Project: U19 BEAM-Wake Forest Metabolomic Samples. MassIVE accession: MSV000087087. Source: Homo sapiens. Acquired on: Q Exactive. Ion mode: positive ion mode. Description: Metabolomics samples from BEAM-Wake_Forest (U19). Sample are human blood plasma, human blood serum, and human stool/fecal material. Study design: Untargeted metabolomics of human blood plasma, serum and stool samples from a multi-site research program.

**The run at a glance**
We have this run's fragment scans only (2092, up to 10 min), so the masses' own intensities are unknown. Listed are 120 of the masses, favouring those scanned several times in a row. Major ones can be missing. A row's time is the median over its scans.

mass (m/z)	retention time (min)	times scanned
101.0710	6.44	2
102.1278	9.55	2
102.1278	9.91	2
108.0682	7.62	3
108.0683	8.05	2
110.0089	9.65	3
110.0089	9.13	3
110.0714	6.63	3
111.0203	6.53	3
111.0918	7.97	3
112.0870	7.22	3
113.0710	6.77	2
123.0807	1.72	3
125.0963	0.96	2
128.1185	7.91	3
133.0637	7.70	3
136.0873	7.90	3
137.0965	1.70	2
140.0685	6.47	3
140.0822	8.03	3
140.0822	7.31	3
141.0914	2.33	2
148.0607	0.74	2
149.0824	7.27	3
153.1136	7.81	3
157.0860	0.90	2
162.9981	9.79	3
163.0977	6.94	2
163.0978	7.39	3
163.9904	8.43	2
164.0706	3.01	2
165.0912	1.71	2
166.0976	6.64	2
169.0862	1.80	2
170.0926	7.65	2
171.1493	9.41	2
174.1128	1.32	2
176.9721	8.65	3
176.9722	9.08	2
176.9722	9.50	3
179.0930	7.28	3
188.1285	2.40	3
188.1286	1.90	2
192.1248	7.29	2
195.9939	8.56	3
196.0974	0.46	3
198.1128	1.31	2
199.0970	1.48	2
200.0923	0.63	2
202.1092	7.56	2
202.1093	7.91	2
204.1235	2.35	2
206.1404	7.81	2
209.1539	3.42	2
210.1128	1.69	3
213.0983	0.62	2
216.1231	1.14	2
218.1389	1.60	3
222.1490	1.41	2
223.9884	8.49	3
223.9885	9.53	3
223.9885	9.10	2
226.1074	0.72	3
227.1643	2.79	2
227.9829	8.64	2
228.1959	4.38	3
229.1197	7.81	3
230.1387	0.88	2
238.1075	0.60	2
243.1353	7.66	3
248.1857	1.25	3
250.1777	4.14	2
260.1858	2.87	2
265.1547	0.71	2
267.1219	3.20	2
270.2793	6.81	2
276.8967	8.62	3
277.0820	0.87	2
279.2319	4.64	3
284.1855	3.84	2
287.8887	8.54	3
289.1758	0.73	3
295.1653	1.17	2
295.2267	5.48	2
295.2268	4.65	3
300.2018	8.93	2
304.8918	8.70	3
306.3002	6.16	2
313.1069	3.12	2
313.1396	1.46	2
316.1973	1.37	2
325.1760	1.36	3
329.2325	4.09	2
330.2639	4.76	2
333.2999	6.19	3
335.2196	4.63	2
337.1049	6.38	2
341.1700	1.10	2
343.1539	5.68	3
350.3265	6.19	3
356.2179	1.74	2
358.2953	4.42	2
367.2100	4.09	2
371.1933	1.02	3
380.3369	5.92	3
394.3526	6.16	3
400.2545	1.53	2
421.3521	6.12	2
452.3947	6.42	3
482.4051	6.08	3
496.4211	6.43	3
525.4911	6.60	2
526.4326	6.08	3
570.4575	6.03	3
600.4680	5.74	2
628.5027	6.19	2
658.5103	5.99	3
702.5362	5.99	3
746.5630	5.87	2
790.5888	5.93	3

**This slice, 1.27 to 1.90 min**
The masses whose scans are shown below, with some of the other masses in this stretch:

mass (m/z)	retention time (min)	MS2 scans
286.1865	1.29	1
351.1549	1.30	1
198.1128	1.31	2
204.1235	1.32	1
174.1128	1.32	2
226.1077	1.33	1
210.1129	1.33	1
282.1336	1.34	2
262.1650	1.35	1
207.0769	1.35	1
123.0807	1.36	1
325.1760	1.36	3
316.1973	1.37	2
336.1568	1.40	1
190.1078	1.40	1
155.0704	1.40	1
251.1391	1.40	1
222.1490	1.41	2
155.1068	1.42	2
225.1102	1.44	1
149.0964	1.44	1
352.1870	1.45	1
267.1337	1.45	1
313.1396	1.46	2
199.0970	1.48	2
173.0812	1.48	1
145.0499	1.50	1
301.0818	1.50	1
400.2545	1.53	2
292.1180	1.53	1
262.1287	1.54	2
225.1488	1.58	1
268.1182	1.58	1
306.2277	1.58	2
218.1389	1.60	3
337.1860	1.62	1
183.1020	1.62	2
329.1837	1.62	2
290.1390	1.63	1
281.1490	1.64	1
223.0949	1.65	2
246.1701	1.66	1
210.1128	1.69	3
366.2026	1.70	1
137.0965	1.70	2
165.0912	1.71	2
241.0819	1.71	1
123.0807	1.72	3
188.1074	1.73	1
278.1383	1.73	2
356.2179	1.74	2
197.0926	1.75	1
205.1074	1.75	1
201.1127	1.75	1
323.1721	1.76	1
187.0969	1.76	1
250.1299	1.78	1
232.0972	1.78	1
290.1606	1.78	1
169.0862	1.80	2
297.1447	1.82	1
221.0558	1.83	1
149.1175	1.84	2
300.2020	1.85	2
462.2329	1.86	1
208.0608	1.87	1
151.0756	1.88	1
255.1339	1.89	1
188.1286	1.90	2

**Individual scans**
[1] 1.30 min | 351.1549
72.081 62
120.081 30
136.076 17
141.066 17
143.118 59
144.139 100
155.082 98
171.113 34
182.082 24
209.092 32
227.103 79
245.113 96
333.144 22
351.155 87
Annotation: Ion formula probably C17H23N2O6+. Estimated probability 0.84.
Peak assignments: 72.081 C4H10N+ | 120.081 C8H10N+ | 136.076 C8H10NO+ | 141.066 C6H9N2O2+ | 143.118 C7H15N2O+ | 144.139 C8H18NO+ | 155.082 C7H11N2O2+ loss of C10H12O4 | 171.113 C8H15N2O2+ loss of C9H8O4 | 182.082 C9H12NO3+ loss of C8H11NO3 | 209.092 C10H13N2O3+ loss of C7H10O3 | 227.103 C10H15N2O4+ loss of C7H8O2 | 245.113 C10H17N2O5+ loss of C7H6O | 333.144 C17H21N2O5+ loss of H2O | 351.155 C17H23N2O6+ (precursor)

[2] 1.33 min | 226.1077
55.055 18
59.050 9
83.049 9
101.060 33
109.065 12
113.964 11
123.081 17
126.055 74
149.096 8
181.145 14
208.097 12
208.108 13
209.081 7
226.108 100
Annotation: Likely formula C11H15NO4 ([M+H]+, ion C11H16NO4+). Estimated probability 0.81.
Peak assignments: 55.055 C4H7+ loss of C7H9NO4 | 59.050 C3H7O+ loss of C8H9NO3 | 83.049 C5H7O+ loss of C6H9NO3 | 101.060 C5H9O2+ loss of C6H7NO2 | 109.065 C7H9O+ loss of C4H7NO3 | 123.081 C8H11O+ loss of C3H5NO3 | 126.055 C6H8NO2+ loss of C5H8O2 | 149.096 C10H13O+ loss of CH3NO3 | 208.097 C11H14NO3+ loss of H2O | 209.081 C11H13O4+ loss of NH3 | 226.108 C11H16NO4+ (precursor)
Chance of each structure for C11H15NO4 [M+H]+: 5-(3-hydroxy-2-methyl-4-oxo-1-pyridinyl)pentanoic acid, Cc1c(O)c(=O)ccn1CCCCC(=O)O (0.17) | none of these (0.83)

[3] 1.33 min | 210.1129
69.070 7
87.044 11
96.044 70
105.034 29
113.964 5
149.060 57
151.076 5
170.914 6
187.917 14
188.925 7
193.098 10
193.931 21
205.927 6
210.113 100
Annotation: Composition C11H16NO3+; not identified further. Estimated probability 0.96.
Peak assignments: 69.070 C5H9+ loss of C6H7NO3 | 87.044 C4H7O2+ loss of C7H9NO | 96.044 C5H6NO+ loss of C6H10O2 | 105.034 C7H5O+ loss of C4H11NO2 | 149.060 C9H9O2+ loss of C2H7NO | 151.076 C9H11O2+ loss of C2H5NO | 210.113 C11H16NO3+ (precursor)
Chance of each structure for C11H15NO3 [M+H]+: N,N-bis(2-hydroxyethyl)benzamide, O=C(c1ccccc1)N(CCO)CCO (0.22) | none of these (0.78)

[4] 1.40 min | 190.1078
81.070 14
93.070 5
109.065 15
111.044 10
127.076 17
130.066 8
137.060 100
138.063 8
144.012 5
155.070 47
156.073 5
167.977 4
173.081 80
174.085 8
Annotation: Likely formula C8H12O4 ([M+NH4]+, ion C8H16NO4+). Estimated probability 0.96.
Peak assignments: 81.070 C6H9+ loss of C2H7NO4 | 93.070 C7H9+ | 109.065 C7H9O+ | 111.044 C6H7O2+ | 127.076 C7H11O2+ loss of CH5NO2 | 137.060 C8H9O2+ loss of 2 H2O + NH3 | 155.070 C8H11O3+ loss of H2O + NH3 | 173.081 C8H13O4+ loss of NH3

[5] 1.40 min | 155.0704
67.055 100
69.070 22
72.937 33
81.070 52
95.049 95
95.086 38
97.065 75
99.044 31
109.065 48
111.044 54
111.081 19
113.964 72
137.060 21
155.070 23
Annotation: Composition C8H11O3+; not identified further. Estimated probability 1.00.
Peak assignments: 67.055 C5H7+ loss of C3H4O3 | 69.070 C5H9+ loss of C3H2O3 | 81.070 C6H9+ loss of C2H2O3 | 95.049 C6H7O+ loss of C2H4O2 | 97.065 C6H9O+ loss of C2H2O2 | 99.044 C5H7O2+ loss of C3H4O | 109.065 C7H9O+ loss of CH2O2 | 111.044 C6H7O2+ loss of C2H4O | 111.081 C7H11O+ loss of CO2 | 137.060 C8H9O2+ loss of H2O | 155.070 C8H11O3+ (precursor)

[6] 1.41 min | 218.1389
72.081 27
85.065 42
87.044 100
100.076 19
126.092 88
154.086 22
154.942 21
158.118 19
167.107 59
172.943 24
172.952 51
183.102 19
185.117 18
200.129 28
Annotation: Composition C10H20NO4+; not identified further. Estimated probability 1.00.
Peak assignments: 72.081 C4H10N+ loss of C6H10O4 | 85.065 C5H9O+ loss of C5H11NO3 | 87.044 C4H7O2+ loss of C6H13NO2 | 100.076 C5H10NO+ loss of C5H10O3 | 126.092 C7H12NO+ loss of C3H8O3 | 154.086 C8H12NO2+ | 158.118 C8H16NO2+ loss of C2H4O2 | 183.102 C10H15O3+ loss of H2O + NH3 | 200.129 C10H18NO3+ loss of H2O

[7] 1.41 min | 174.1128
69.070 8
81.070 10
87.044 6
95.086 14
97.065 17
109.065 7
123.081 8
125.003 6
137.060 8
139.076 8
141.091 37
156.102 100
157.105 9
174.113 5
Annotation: Composition C8H16NO3+; not identified further. Estimated probability 0.94.
Peak assignments: 69.070 C5H9+ loss of C3H7NO3 | 81.070 C6H9+ loss of C2H7NO3 | 87.044 C4H7O2+ loss of C4H9NO | 95.086 C7H11+ loss of CH5NO3 | 97.065 C6H9O+ loss of C2H7NO2 | 109.065 C7H9O+ | 139.076 C8H11O2+ loss of H2O + NH3 | 156.102 C8H14NO2+ loss of H2O | 174.113 C8H16NO3+ (precursor)

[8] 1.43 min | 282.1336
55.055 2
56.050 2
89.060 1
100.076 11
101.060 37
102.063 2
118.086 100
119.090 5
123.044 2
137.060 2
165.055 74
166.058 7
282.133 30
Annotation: Ion formula probably C14H20NO5+. Estimated probability 0.64.
Peak assignments: 100.076 C5H10NO+ loss of C9H10O4 | 101.060 C5H9O2+ loss of C9H11NO3 | 118.086 C5H12NO2+ loss of C9H8O3 | 165.055 C9H9O3+ loss of C5H11NO2 | 282.133 C14H20NO5+ (precursor)

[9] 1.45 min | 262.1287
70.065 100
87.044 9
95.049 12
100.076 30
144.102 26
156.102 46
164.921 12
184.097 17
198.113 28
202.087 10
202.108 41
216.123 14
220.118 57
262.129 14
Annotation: Composition C11H20NO6+; not identified further. Estimated probability 1.00.
Peak assignments: 70.065 C4H8N+ loss of C7H12O6 | 87.044 C4H7O2+ loss of C7H13NO4 | 95.049 C6H7O+ loss of C5H13NO5 | 100.076 C5H10NO+ loss of C6H10O5 | 144.102 C7H14NO2+ loss of C4H6O4 | 156.102 C8H14NO2+ loss of C3H6O4 | 184.097 C9H14NO3+ loss of C2H6O3 | 198.113 C10H16NO3+ loss of CH2O2 + H2O | 202.108 C9H16NO4+ loss of C2H4O2 | 216.123 C10H18NO4+ loss of CH2O2 | 220.118 C9H18NO5+ loss of C2H2O | 262.129 C11H20NO6+ (precursor)

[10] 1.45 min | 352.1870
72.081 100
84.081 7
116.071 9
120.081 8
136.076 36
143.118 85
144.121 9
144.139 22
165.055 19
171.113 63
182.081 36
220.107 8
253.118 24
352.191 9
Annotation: Likely formula C17H25N3O5 ([M+H]+, ion C17H26N3O5+). Estimated probability 0.96. Class: Polypeptides.
Peak assignments: 72.081 C4H10N+ | 84.081 C5H10N+ | 116.071 C5H10NO2+ | 120.081 C8H10N+ | 136.076 C8H10NO+ | 143.118 C7H15N2O+ | 144.139 C8H18NO+ | 165.055 C9H9O3+ loss of C8H17N3O2 | 171.113 C8H15N2O2+ loss of C9H11NO3 | 182.081 C9H12NO3+ loss of C8H14N2O2 | 220.107 C11H14N3O2+ loss of C6H12O3 | 253.118 C12H17N2O4+ loss of C5H9NO | 352.191 C17H26N3O5+ (precursor)
Chance of each structure for C17H25N3O5 [M+H]+: Ala-Val-Tyr, CC(N)C(=O)NC(C(=O)NC(Cc1ccc(O)cc1)C(=O)O)C(C)C (0.51) | Val-Ala-Tyr, CC(NC(=O)C(N)C(C)C)C(=O)NC(Cc1ccc(O)cc1)C(=O)O (0.10) | Gly-Leu-Tyr, CC(C)CC(NC(=O)CN)C(=O)NC(Cc1ccc(O)cc1)C(=O)O (0.08) | none of these (0.31)

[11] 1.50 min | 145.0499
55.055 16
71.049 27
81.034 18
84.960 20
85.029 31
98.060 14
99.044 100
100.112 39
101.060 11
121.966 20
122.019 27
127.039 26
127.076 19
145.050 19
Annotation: Composition C6H9O4+; not identified further. Estimated probability 1.00.
Peak assignments: 55.055 C4H7+ loss of C2H2O4 | 71.049 C4H7O+ loss of C2H2O3 | 81.034 C5H5O+ loss of CH2O2 + H2O | 85.029 C4H5O2+ loss of C2H4O2 | 99.044 C5H7O2+ loss of CH2O2 | 101.060 C5H9O2+ loss of CO2 | 127.039 C6H7O3+ loss of H2O | 145.050 C6H9O4+ (precursor)

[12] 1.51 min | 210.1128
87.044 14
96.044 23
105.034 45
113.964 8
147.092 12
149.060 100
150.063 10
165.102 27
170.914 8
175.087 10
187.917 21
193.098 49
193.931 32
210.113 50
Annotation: Composition C11H16NO3+; not identified further. Estimated probability 0.93.
Peak assignments: 87.044 C4H7O2+ loss of C7H9NO | 96.044 C5H6NO+ loss of C6H10O2 | 105.034 C7H5O+ loss of C4H11NO2 | 149.060 C9H9O2+ loss of C2H7NO | 210.113 C11H16NO3+ (precursor)

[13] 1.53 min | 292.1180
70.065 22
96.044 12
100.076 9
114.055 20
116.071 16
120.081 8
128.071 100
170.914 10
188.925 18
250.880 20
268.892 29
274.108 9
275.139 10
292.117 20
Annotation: Likely formula C15H17NO5 ([M+H]+, ion C15H18NO5+). Estimated probability 0.78.
Peak assignments: 70.065 C4H8N+ | 96.044 C5H6NO+ loss of C10H12O4 | 100.076 C5H10NO+ loss of C10H8O4 | 114.055 C5H8NO2+ loss of C10H10O3 | 116.071 C5H10NO2+ loss of C10H8O3 | 120.081 C8H10N+ loss of C7H8O5 | 128.071 C6H10NO2+ loss of C9H8O3 | 274.108 C15H16NO4+ loss of H2O | 292.117 C15H18NO5+ (precursor)

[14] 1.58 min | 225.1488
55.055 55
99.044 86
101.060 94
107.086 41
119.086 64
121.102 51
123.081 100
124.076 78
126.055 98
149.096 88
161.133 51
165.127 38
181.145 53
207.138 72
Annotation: Likely formula C13H20O3 ([M+H]+, ion C13H21O3+). Estimated probability 0.92.
Peak assignments: 55.055 C4H7+ loss of C9H14O3 | 99.044 C5H7O2+ loss of C8H14O | 101.060 C5H9O2+ loss of C8H12O | 107.086 C8H11+ loss of C5H10O3 | 119.086 C9H11+ loss of C4H10O3 | 121.102 C9H13+ loss of C4H8O3 | 123.081 C8H11O+ loss of C5H10O2 | 149.096 C10H13O+ loss of C3H8O2 | 161.133 C12H17+ loss of CH2O2 + H2O | 165.127 C11H17O+ loss of C2H4O2 | 207.138 C13H19O2+ loss of H2O

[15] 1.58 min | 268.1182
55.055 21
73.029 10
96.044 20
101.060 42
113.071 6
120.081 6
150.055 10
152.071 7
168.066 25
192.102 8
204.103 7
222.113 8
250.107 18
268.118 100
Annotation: Composition C13H18NO5+; not identified further. Estimated probability 0.99.
Peak assignments: 55.055 C4H7+ | 73.029 C3H5O2+ loss of C10H13NO3 | 96.044 C5H6NO+ loss of C8H12O4 | 101.060 C5H9O2+ loss of C8H9NO3 | 120.081 C8H10N+ loss of C5H8O5 | 150.055 C8H8NO2+ loss of C5H10O3 | 152.071 C8H10NO2+ loss of C5H8O3 | 168.066 C8H10NO3+ loss of C5H8O2 | 192.102 C11H14NO2+ loss of C2H4O3 | 204.103 C12H14NO2+ loss of CH2O2 + H2O | 222.113 C12H16NO3+ loss of CH2O2 | 250.107 C13H16NO4+ loss of H2O | 268.118 C13H18NO5+ (precursor)

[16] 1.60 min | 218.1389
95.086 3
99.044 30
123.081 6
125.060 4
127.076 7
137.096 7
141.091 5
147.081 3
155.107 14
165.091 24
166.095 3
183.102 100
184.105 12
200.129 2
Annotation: Likely formula C10H16O4 ([M+NH4]+, ion C10H20NO4+). Estimated probability 0.99.
Peak assignments: 99.044 C5H7O2+ loss of C5H13NO2 | 123.081 C8H11O+ | 125.060 C7H9O2+ | 127.076 C7H11O2+ loss of C3H9NO2 | 137.096 C9H13O+ | 141.091 C8H13O2+ loss of C2H7NO2 | 155.107 C9H15O2+ loss of CH5NO2 | 165.091 C10H13O2+ loss of 2 H2O + NH3 | 183.102 C10H15O3+ loss of H2O + NH3
Chance of each structure for C10H16O4 [M+NH4]+: 6,9-dioxo-decanoic acid, CC(=O)CCC(=O)CCCCC(=O)O (0.18) | none of these (0.82)

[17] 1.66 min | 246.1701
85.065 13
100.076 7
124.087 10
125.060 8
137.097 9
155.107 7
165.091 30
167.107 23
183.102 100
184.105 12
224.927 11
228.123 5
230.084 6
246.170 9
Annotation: Composition C12H24NO4+; not identified further. Estimated probability 0.99.
Peak assignments: 85.065 C5H9O+ loss of C7H15NO3 | 125.060 C7H9O2+ | 137.097 C9H13O+ | 155.107 C9H15O2+ loss of C3H9NO2 | 165.091 C10H13O2+ | 167.107 C10H15O2+ | 183.102 C10H15O3+ | 246.170 C12H24NO4+ (precursor)

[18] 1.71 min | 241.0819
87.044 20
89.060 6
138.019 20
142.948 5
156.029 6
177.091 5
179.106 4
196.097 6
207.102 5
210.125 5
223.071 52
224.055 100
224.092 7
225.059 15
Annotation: Likely formula C10H12N2O5 ([M+H]+, ion C10H13N2O5+). Estimated probability 0.84.
Peak assignments: 87.044 C4H7O2+ loss of C6H6N2O3 | 89.060 C4H9O2+ loss of C6H4N2O3 | 138.019 C6H4NO3+ loss of C4H9NO2 | 156.029 C6H6NO4+ loss of C4H7NO | 223.071 C10H11N2O4+ loss of H2O | 224.055 C10H10NO5+ loss of NH3

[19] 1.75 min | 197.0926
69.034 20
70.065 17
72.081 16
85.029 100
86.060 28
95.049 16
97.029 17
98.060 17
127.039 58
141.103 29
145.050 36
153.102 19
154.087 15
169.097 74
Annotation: Level 4: C9H13N2O3+.
Peak assignments: 69.034 C4H5O+ loss of C5H8N2O2 | 70.065 C4H8N+ loss of C5H5NO3 | 72.081 C4H10N+ loss of C5H3NO3 | 85.029 C4H5O2+ loss of C5H8N2O | 86.060 C4H8NO+ loss of C5H5NO2 | 95.049 C6H7O+ loss of C3H6N2O2 | 97.029 C5H5O2+ loss of C4H8N2O | 98.060 C5H8NO+ loss of C4H5NO2 | 127.039 C6H7O3+ loss of C3H6N2 | 141.103 C7H13N2O+ loss of C2O2 | 153.102 C8H13N2O+ loss of CO2 | 154.087 C8H12NO2+ loss of HNCO | 169.097 C8H13N2O2+ loss of CO

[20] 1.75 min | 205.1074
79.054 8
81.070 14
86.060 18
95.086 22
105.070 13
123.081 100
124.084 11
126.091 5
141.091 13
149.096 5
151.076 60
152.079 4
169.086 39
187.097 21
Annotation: Likely formula C9H16O5 ([M+H]+, ion C9H17O5+). Estimated probability 0.96.
Peak assignments: 79.054 C6H7+ | 81.070 C6H9+ loss of C3H8O5 | 95.086 C7H11+ loss of C2H6O5 | 105.070 C8H9+ | 123.081 C8H11O+ | 141.091 C8H13O2+ loss of CH2O2 + H2O | 151.076 C9H11O2+ loss of 3 H2O | 169.086 C9H13O3+ loss of 2 H2O | 187.097 C9H15O4+ loss of H2O

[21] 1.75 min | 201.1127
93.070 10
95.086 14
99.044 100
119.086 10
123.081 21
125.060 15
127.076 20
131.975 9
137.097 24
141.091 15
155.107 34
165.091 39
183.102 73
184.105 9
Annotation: Composition C10H17O4+; not identified further. Estimated probability 1.00.
Peak assignments: 93.070 C7H9+ loss of C3H8O4 | 95.086 C7H11+ loss of C3H6O4 | 99.044 C5H7O2+ loss of C5H10O2 | 119.086 C9H11+ | 123.081 C8H11O+ loss of C2H6O3 | 125.060 C7H9O2+ loss of C3H8O2 | 127.076 C7H11O2+ loss of C3H6O2 | 137.097 C9H13O+ loss of CH2O2 + H2O | 141.091 C8H13O2+ loss of C2H4O2 | 155.107 C9H15O2+ loss of CH2O2 | 165.091 C10H13O2+ loss of 2 H2O | 183.102 C10H15O3+ loss of H2O

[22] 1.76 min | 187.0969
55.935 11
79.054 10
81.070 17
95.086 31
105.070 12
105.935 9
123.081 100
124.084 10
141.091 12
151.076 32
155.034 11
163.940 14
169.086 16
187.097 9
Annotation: Appears at about the same time as scan 20, and the two masses fit one molecule, C9H16O5, as [M+H]+ there and [M+H-H2O]+ here. So this ion is probably C9H15O4+.
Peak assignments: 79.054 C6H7+ loss of C3H8O4 | 81.070 C6H9+ loss of C3H6O4 | 95.086 C7H11+ loss of C2H4O4 | 105.070 C8H9+ | 123.081 C8H11O+ loss of CH2O2 + H2O | 141.091 C8H13O2+ loss of CH2O2 | 151.076 C9H11O2+ loss of 2 H2O | 169.086 C9H13O3+ loss of H2O | 187.097 C9H15O4+ (precursor)

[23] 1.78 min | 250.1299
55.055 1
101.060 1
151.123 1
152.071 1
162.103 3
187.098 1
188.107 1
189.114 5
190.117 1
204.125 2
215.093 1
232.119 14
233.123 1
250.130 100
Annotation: Likely formula C11H15N5O2 ([M+H]+, ion C11H16N5O2+). Estimated probability 0.94.
Peak assignments: 55.055 C4H7+ loss of C7H9N5O2 | 101.060 C5H9O2+ loss of C6H7N5 | 151.123 C9H15N2+ loss of C2HN3O2 | 152.071 C8H10NO2+ loss of C3H6N4 | 162.103 C9H12N3+ loss of C2H4N2O2 | 187.098 C10H11N4+ loss of CH5NO2 | 189.114 C10H13N4+ loss of CH3NO2 | 204.125 C10H14N5+ loss of CH2O2 | 215.093 C11H11N4O+ loss of H2O + NH3 | 232.119 C11H14N5O+ loss of H2O | 250.130 C11H16N5O2+ (precursor)

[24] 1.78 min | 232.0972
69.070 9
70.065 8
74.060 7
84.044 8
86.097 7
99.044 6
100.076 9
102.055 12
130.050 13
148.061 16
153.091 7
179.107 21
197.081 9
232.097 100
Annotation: Ion formula probably C13H14NO3+. A better scan would help confirm this. Estimated probability 0.83.
Peak assignments: 69.070 C5H9+ loss of C8H5NO3 | 70.065 C4H8N+ loss of C9H6O3 | 74.060 C3H8NO+ loss of C10H6O2 | 84.044 C4H6NO+ loss of C9H8O2 | 99.044 C5H7O2+ loss of C8H7NO | 100.076 C5H10NO+ loss of C8H4O2 | 102.055 C4H8NO2+ loss of C9H6O | 130.050 C5H8NO3+ loss of C8H6 | 232.097 C13H14NO3+ (precursor)

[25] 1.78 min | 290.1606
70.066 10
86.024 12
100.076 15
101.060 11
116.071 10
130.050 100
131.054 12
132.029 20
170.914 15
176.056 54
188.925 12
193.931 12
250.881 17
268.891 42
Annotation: Ion formula probably C13H24NO6+. Estimated probability 0.56.
Peak assignments: 70.066 C4H8N+ | 86.024 C3H4NO2+ | 100.076 C5H10NO+ loss of C8H14O5 | 101.060 C5H9O2+ loss of C8H15NO4 | 116.071 C5H10NO2+ loss of C8H14O4 | 130.050 C5H8NO3+ loss of C8H16O3 | 132.029 C4H6NO4+ loss of C9H18O2 | 176.056 C6H10NO5+ loss of C7H14O

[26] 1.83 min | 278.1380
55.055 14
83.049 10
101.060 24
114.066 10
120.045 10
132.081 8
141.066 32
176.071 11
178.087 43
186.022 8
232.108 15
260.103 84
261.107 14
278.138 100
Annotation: Ion formula probably C15H20NO4+. A better scan would help confirm this.

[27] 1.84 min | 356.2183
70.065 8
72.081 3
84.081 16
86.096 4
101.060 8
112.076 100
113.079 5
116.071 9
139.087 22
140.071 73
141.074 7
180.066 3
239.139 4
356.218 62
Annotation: Likely formula C17H29N3O5 ([M+H]+, ion C17H30N3O5+). Estimated probability 0.96.
Peak assignments: 70.065 C4H8N+ | 84.081 C5H10N+ | 86.096 C5H12N+ | 101.060 C5H9O2+ | 112.076 C6H10NO+ | 116.071 C5H10NO2+ | 139.087 C7H11N2O+ | 140.071 C7H10NO2+ | 239.139 C12H19N2O3+ loss of C5H11NO2 | 356.218 C17H30N3O5+ (precursor)

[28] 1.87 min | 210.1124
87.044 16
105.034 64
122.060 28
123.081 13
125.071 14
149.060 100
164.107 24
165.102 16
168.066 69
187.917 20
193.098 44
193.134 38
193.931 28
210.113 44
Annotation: Likely formula C11H15NO3 ([M+H]+, ion C11H16NO3+). Estimated probability 0.82.
Peak assignments: 87.044 C4H7O2+ loss of C7H9NO | 105.034 C7H5O+ loss of C4H11NO2 | 122.060 C7H8NO+ loss of C4H8O2 | 123.081 C8H11O+ loss of C3H5NO2 | 149.060 C9H9O2+ loss of C2H7NO | 164.107 C10H14NO+ loss of CH2O2 | 168.066 C8H10NO3+ loss of C3H6 | 210.113 C11H16NO3+ (precursor)

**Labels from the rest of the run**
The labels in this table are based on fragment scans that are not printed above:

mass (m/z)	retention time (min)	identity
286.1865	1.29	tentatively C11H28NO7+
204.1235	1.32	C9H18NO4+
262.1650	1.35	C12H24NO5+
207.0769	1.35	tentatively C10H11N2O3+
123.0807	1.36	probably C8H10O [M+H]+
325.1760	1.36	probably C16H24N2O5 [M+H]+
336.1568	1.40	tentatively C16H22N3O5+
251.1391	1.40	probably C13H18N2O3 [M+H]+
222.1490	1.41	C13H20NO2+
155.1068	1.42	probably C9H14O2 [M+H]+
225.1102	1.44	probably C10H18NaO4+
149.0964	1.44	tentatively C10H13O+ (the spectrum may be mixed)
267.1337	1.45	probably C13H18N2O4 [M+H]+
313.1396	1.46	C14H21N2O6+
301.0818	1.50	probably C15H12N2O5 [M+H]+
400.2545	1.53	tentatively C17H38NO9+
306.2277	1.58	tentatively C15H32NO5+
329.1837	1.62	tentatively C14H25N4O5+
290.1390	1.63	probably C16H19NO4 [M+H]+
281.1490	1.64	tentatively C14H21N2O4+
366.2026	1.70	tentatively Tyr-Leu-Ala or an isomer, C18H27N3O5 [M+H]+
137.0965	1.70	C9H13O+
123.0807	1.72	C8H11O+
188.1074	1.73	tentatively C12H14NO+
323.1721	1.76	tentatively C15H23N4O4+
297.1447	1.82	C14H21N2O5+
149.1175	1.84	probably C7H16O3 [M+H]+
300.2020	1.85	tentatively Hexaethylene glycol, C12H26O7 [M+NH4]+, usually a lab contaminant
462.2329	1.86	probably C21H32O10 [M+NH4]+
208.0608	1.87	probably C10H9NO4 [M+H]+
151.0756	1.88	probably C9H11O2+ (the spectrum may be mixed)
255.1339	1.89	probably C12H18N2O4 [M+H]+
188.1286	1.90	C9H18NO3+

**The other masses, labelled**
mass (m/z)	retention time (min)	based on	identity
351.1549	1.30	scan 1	tentatively C17H23N2O6+
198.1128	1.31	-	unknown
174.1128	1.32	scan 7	C8H16NO3+
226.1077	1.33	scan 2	probably C11H15NO4 [M+H]+
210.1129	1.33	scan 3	C11H16NO3+
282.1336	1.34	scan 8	tentatively C14H20NO5+
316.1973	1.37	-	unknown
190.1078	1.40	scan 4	probably C8H12O4 [M+NH4]+
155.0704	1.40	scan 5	C8H11O3+
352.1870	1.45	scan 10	probably C17H25N3O5 [M+H]+
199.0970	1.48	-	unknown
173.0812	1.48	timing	probably [M+H]+ of the molecule that gives 190.1078 (C8H12O4)
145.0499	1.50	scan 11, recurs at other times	C6H9O4+ (perhaps background, or a peak's tail)
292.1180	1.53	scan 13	probably C15H17NO5 [M+H]+
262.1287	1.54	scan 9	C11H20NO6+
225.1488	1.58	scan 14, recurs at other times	probably C13H20O3 [M+H]+ (perhaps background, or a peak's tail)
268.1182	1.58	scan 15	C13H18NO5+
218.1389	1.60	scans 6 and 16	probably C10H16O4 [M+NH4]+
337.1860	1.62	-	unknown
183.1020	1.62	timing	probably [M+H-H2O]+ of the molecule that gives 218.1389 (C10H16O4)
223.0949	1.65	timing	probably [M+Na]+ of the molecule that gives 218.1389 (C10H16O4)
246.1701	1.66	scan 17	C12H24NO4+
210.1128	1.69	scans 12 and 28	probably C11H15NO3 [M+H]+
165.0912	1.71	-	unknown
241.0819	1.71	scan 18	probably C10H12N2O5 [M+H]+
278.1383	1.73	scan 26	tentatively C15H20NO4+
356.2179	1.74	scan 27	probably C17H29N3O5 [M+H]+
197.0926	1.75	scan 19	C9H13N2O3+
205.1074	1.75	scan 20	probably C9H16O5 [M+H]+
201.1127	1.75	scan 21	C10H17O4+
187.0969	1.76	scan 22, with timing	probably [M+H-H2O]+ of the molecule that gives 205.1074 (C9H16O5)
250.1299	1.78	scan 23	probably C11H15N5O2 [M+H]+
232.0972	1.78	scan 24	tentatively C13H14NO3+
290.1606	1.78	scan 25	tentatively C13H24NO6+
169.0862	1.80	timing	probably [M+H-2H2O]+ of the molecule that gives 205.1074 (C9H16O5)
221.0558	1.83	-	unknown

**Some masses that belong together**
- At 1.40 min, 2 masses probably come from one molecule, C8H12O4: 190.1078 [M+NH4]+ and 173.0812 [M+H]+.
- At 1.60 min, 3 masses probably come from one molecule, C10H16O4: 218.1389 [M+NH4]+, 223.0949 [M+Na]+ and 183.1020 [M+H-H2O]+.
- At 1.75 min, 3 masses probably come from one molecule, C9H16O5: 205.1074 [M+H]+, 187.0969 [M+H-H2O]+ and 169.0862 [M+H-2H2O]+.